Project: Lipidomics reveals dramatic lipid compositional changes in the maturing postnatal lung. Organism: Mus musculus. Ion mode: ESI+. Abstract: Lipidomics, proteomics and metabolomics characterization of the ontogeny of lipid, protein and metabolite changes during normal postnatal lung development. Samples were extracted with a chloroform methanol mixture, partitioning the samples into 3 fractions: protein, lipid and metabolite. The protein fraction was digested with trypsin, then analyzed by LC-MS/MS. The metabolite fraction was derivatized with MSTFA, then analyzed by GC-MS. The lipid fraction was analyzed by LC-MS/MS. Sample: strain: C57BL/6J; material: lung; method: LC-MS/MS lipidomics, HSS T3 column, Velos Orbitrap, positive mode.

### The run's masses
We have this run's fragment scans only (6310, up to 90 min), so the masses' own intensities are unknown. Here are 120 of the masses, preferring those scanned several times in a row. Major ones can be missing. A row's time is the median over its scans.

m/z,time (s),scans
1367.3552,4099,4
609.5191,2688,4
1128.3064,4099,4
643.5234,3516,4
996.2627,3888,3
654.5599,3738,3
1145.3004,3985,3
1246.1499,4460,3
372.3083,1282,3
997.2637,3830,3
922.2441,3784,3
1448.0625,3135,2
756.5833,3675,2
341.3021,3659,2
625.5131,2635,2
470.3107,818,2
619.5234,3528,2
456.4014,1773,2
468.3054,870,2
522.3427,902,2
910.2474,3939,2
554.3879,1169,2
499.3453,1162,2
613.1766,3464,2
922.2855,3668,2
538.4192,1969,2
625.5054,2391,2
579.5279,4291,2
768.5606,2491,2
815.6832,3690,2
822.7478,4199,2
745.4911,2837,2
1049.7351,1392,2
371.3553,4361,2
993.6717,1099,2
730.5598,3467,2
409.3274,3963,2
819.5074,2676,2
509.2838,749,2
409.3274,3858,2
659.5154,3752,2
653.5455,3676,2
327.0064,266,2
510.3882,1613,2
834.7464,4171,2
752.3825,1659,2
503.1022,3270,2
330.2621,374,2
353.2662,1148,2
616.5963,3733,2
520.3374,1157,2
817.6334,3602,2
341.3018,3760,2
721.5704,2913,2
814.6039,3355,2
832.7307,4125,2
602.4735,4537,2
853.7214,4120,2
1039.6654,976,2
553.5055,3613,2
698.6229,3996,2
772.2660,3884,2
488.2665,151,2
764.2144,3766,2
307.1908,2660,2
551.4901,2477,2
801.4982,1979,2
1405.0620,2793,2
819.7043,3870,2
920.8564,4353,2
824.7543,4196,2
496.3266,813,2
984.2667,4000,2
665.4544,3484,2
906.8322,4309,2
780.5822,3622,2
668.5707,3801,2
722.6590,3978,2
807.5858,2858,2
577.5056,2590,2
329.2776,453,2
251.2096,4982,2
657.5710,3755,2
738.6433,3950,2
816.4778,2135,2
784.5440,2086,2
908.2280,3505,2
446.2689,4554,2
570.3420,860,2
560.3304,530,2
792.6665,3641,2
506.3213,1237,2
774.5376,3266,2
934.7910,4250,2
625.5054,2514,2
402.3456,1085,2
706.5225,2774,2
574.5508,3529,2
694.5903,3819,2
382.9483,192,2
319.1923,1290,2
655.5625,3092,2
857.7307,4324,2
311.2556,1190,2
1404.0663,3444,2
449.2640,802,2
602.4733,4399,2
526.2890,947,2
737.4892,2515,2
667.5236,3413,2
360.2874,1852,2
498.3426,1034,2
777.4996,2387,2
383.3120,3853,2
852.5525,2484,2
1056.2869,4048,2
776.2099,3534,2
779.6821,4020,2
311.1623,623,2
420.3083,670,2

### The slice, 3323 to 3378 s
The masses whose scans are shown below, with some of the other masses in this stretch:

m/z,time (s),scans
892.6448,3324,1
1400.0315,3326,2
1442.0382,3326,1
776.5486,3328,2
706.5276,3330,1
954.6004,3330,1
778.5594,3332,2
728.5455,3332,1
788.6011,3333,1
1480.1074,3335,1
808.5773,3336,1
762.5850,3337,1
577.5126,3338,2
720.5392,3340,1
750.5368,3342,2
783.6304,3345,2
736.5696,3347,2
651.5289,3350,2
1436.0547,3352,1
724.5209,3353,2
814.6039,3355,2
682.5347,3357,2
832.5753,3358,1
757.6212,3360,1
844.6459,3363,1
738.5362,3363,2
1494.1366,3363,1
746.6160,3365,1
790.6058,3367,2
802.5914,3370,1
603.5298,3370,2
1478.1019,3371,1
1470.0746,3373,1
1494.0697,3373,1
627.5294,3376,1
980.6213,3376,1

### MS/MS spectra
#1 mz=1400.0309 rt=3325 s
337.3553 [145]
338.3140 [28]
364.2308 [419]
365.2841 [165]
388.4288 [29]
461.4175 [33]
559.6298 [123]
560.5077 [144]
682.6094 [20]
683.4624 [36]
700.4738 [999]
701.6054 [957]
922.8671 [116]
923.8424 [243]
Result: Best ion formula, uncertain: C78H149N2O14P2+. This ion alone may not settle the call. Much of the strong signal is not assigned to this ion.

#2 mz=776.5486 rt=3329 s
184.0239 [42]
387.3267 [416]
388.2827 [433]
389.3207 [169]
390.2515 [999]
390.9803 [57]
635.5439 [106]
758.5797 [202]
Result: Composition C45H79NO7P+; not identified further. Class: Glycerophospholipids. A better scan would help confirm this.
Assigned peaks: 388.2827 C24H38NO3+

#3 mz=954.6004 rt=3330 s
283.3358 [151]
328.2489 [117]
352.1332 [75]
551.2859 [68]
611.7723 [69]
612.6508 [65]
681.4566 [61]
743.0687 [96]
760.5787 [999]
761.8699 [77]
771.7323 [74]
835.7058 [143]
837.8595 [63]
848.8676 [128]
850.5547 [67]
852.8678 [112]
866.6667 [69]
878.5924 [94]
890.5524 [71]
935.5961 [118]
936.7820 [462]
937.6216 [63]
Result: Best ion formula, uncertain: C51H89NO13P+.

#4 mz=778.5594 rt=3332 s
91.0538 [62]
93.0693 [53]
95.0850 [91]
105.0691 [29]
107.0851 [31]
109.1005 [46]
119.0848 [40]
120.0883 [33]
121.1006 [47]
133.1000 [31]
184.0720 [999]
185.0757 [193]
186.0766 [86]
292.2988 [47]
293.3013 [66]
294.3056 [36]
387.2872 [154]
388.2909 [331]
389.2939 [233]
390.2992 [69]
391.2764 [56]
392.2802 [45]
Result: Best ion formula, uncertain: C45H79NO7P+. What was isolated is the M+2 isotope of that ion.

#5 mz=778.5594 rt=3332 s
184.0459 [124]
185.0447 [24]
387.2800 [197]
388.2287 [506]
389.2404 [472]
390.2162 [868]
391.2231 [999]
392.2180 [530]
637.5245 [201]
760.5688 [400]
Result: Best ion formula, uncertain: C45H79NO7P+. What was isolated is the M+2 isotope of that ion.

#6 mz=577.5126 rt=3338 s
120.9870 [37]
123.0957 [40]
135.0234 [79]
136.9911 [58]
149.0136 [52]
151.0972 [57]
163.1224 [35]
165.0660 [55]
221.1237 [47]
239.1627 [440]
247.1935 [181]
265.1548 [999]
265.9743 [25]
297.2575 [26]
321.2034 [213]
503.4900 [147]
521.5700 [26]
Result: Composition C37H69O4+; not identified further. A better scan would help confirm this.

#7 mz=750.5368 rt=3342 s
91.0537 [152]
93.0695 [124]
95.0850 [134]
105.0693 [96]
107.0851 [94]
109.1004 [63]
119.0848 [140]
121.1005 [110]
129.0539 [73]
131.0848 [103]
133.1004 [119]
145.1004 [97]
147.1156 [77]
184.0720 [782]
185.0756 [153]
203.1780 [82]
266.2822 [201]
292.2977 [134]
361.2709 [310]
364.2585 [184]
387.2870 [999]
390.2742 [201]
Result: Composition C43H77NO7P+; not identified further. Class: Glycerophospholipids.
Assigned peaks: 91.0537 C7H7+; 93.0695 C7H9+; 95.0850 C7H11+; 105.0693 C8H9+; 107.0851 C8H11+; 109.1004 C8H13+; 119.0848 C9H11+; 121.1005 C9H13+; 129.0539 C6H9O3+; 131.0848 C10H11+; 133.1004 C10H13+; 145.1004 C11H13+; 147.1156 C11H15+; 184.0720 C5H15NO4P+; 203.1780 C15H23+; 266.2822 C18H36N+; 292.2977 C20H38N+; 361.2709 C23H37O3+; 364.2585 C18H39NO4P+; 387.2870 C25H39O3+; 390.2742 C20H41NO4P+

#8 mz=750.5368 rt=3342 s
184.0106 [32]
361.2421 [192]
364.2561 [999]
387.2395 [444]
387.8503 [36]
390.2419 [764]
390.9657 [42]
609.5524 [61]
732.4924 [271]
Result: Best ion formula, uncertain: C43H77NO7P+.

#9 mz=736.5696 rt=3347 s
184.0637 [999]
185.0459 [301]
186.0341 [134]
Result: Tentative formulas, best first: C40H84NO6P2+, score 0.15.

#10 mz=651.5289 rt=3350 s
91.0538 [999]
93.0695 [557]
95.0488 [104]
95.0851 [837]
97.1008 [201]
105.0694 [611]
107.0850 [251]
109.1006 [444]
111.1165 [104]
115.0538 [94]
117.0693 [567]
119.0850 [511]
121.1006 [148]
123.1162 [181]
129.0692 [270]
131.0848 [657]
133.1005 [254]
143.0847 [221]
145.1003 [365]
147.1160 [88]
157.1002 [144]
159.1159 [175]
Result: Ion C43H71O4+, likely [M+H-H2O]+ of C43H72O5; structure open. Class: Glycerolipids.
Assigned peaks: 91.0538 C7H7+; 93.0695 C7H9+; 95.0488 C6H7O+; 95.0851 C7H11+; 97.1008 C7H13+; 105.0694 C8H9+; 107.0850 C8H11+; 109.1006 C8H13+; 111.1165 C8H15+; 115.0538 C9H7+; 117.0693 C9H9+; 119.0850 C9H11+; 121.1006 C9H13+; 123.1162 C9H15+; 129.0692 C10H9+; 131.0848 C10H11+; 133.1005 C10H13+; 143.0847 C11H11+; 145.1003 C11H13+; 147.1160 C11H15+; 157.1002 C12H13+; 159.1159 C12H15+

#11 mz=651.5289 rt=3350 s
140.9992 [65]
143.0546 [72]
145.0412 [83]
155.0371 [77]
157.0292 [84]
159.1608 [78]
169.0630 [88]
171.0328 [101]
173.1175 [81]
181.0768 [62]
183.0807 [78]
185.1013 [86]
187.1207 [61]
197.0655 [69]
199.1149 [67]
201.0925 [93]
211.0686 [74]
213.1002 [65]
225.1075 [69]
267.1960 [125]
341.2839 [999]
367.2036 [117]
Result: Composition C43H71O4+; not identified further. A better scan would help confirm this.

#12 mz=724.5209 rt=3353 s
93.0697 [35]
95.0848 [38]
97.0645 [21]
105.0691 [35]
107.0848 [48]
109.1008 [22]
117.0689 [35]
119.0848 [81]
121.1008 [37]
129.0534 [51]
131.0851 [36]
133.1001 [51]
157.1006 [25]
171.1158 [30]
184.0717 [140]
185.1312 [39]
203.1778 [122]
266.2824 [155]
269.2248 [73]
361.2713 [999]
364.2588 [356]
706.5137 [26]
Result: Composition C41H75NO7P+; not identified further. Class: Glycerophospholipids.
Assigned peaks: 107.0848 C8H11+; 119.0848 C9H11+; 129.0534 C6H9O3+; 133.1001 C10H13+; 184.0717 C5H15NO4P+; 203.1778 C15H23+; 266.2824 C18H36N+; 269.2248 C20H29+; 361.2713 C23H37O3+; 364.2588 C18H39NO4P+

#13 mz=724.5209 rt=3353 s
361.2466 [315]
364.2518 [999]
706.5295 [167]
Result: Composition C41H75NO7P+; not identified further. Class: Glycerophospholipids. A better scan would help confirm this.
Assigned peaks: 361.2466 C19H38O4P+

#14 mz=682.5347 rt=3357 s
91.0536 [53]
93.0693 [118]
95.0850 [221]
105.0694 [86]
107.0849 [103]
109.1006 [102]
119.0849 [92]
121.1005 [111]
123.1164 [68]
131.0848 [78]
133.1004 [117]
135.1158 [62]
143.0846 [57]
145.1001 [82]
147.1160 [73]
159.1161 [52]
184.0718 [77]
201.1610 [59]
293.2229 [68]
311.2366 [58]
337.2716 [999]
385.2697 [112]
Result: [M+NH4]+ of C43H68O5. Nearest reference: DG 18:2_22:6; the fit is partial. Belongs to diacylglycerol.
Assigned peaks: 93.0693 C7H9+; 95.0850 C7H11+; 105.0694 C8H9+; 107.0849 C8H11+; 109.1006 C8H13+; 119.0849 C9H11+; 121.1005 C9H13+; 123.1164 C9H15+; 131.0848 C10H11+; 133.1004 C10H13+; 145.1001 C11H13+; 147.1160 C11H15+; 159.1161 C12H15+; 311.2366 C22H31O+; 337.2716 C21H37O3+

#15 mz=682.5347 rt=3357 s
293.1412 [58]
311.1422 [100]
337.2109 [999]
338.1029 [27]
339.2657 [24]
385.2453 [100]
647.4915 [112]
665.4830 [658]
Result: Composition C43H72NO5+; not identified further. A better scan would help confirm this. Much of the strong signal is not assigned to this ion.

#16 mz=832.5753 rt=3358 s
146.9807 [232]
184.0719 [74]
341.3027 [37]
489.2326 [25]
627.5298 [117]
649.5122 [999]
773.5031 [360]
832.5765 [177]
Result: Ion C46H84NNaO8P+, likely [M+Na]+ of C46H84NO8P; structure open. Class: Glycerophospholipids.
Assigned peaks: 146.9807 C2H5NaO4P+; 773.5031 C43H75NaO8P+ (C3H9N lost); 832.5765 C46H84NNaO8P+ precursor

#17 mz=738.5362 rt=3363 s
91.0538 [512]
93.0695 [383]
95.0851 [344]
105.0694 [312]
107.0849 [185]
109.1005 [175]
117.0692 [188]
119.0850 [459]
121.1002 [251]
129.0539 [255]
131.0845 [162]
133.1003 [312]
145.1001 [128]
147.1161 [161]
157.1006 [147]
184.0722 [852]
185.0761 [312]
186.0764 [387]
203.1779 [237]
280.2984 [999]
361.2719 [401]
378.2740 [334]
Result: Lipid: PC O-34:5 (C42H76NO7P, [M+H]+).
Assigned peaks: 91.0538 C7H7+; 93.0695 C7H9+; 95.0851 C7H11+; 105.0694 C8H9+; 107.0849 C8H11+; 109.1005 C8H13+; 117.0692 C9H9+; 119.0850 C9H11+; 121.1002 C9H13+; 129.0539 C6H9O3+; 131.0845 C10H11+; 133.1003 C10H13+; 145.1001 C11H13+; 147.1161 C11H15+; 157.1006 C12H13+; 184.0722 C5H15NO4P+; 203.1779 C15H23+; 280.2984 C19H38N+; 361.2719 C23H37O3+; 378.2740 C19H41NO4P+

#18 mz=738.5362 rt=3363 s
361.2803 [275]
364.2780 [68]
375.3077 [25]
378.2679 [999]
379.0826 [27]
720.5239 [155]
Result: Composition C42H77NO7P+; not identified further. Class: Glycerophospholipids. A better scan would help confirm this.

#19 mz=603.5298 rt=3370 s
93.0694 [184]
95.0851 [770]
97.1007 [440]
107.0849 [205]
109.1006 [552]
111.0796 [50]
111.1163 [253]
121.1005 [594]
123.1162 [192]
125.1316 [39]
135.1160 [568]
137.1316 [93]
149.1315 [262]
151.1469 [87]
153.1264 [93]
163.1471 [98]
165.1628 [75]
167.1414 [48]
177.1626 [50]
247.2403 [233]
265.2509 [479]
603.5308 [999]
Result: Ion C39H71O4+, likely [M+H-H2O]+ of C39H72O5; structure open. Class: Glycerolipids.
Assigned peaks: 93.0694 C7H9+; 95.0851 C7H11+; 97.1007 C7H13+; 107.0849 C8H11+; 109.1006 C8H13+; 111.0796 C7H11O+; 111.1163 C8H15+; 121.1005 C9H13+; 123.1162 C9H15+; 125.1316 C9H17+; 135.1160 C10H15+; 137.1316 C10H17+; 149.1315 C11H17+; 151.1469 C11H19+; 153.1264 C10H17O+; 163.1471 C12H19+; 165.1628 C12H21+; 167.1414 C11H19O+; 177.1626 C13H21+; 247.2403 C18H31+; 265.2509 C18H33O+; 603.5308 C39H71O4+ precursor

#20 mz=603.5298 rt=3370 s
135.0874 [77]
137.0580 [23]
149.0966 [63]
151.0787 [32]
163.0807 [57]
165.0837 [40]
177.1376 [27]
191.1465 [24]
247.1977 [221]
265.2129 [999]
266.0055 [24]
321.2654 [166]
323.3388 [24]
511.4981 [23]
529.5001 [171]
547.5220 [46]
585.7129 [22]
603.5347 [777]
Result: Composition C39H71O4+; not identified further. A better scan would help confirm this. Much of the strong signal is not assigned to this ion.

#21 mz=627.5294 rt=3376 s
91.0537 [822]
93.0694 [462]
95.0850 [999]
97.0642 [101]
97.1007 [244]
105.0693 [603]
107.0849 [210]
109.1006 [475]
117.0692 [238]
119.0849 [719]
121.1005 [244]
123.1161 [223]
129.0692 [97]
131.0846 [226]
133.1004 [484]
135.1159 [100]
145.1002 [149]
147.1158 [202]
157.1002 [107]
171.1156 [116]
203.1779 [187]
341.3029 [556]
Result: Ion C41H71O4+, likely [M+H-H2O]+ of C41H72O5; structure open. Class: Glycerolipids.
Assigned peaks: 91.0537 C7H7+; 93.0694 C7H9+; 95.0850 C7H11+; 97.0642 C6H9O+; 97.1007 C7H13+; 105.0693 C8H9+; 107.0849 C8H11+; 109.1006 C8H13+; 117.0692 C9H9+; 119.0849 C9H11+; 121.1005 C9H13+; 123.1161 C9H15+; 129.0692 C10H9+; 131.0846 C10H11+; 133.1004 C10H13+; 135.1159 C10H15+; 145.1002 C11H13+; 147.1158 C11H15+; 157.1002 C12H13+; 171.1156 C13H15+; 203.1779 C15H23+; 341.3029 C21H41O3+

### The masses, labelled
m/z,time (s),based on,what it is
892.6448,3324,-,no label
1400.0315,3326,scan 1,tentatively C78H149N2O14P2+ (the spectrum may be mixed)
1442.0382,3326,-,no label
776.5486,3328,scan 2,probably C45H79NO7P+
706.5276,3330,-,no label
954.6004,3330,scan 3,tentatively C51H89NO13P+
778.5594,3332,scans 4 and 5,perhaps an isotope peak of C45H79NO7P+
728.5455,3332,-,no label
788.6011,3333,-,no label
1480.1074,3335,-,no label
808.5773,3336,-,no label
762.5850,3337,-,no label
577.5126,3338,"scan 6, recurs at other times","probably C37H69O4+ (perhaps background, or a peak's tail)"
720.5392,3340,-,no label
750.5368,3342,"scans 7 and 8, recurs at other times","C43H77NO7P+ (perhaps background, or a peak's tail)"
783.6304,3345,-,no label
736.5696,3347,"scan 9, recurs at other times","no label (perhaps background, or a peak's tail)"
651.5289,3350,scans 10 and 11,probably C43H72O5 [M+H-H2O]+
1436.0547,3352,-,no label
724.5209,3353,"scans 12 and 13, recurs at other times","C41H75NO7P+ (perhaps background, or a peak's tail)"
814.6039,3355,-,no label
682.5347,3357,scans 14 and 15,"tentatively DG 18:2_22:6 or an isomer, C43H68O5 [M+NH4]+"
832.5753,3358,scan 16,probably C46H84NO8P [M+Na]+
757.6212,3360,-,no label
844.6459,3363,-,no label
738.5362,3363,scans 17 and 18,"PC O-34:5, C42H76NO7P [M+H]+"
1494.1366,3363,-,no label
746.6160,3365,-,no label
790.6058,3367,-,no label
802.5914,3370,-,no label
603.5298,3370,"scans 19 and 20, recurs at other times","probably C39H72O5 [M+H-H2O]+ (perhaps background, or a peak's tail)"
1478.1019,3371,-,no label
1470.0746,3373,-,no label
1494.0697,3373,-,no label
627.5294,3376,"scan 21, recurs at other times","probably C41H72O5 [M+H-H2O]+ (perhaps background, or a peak's tail)"
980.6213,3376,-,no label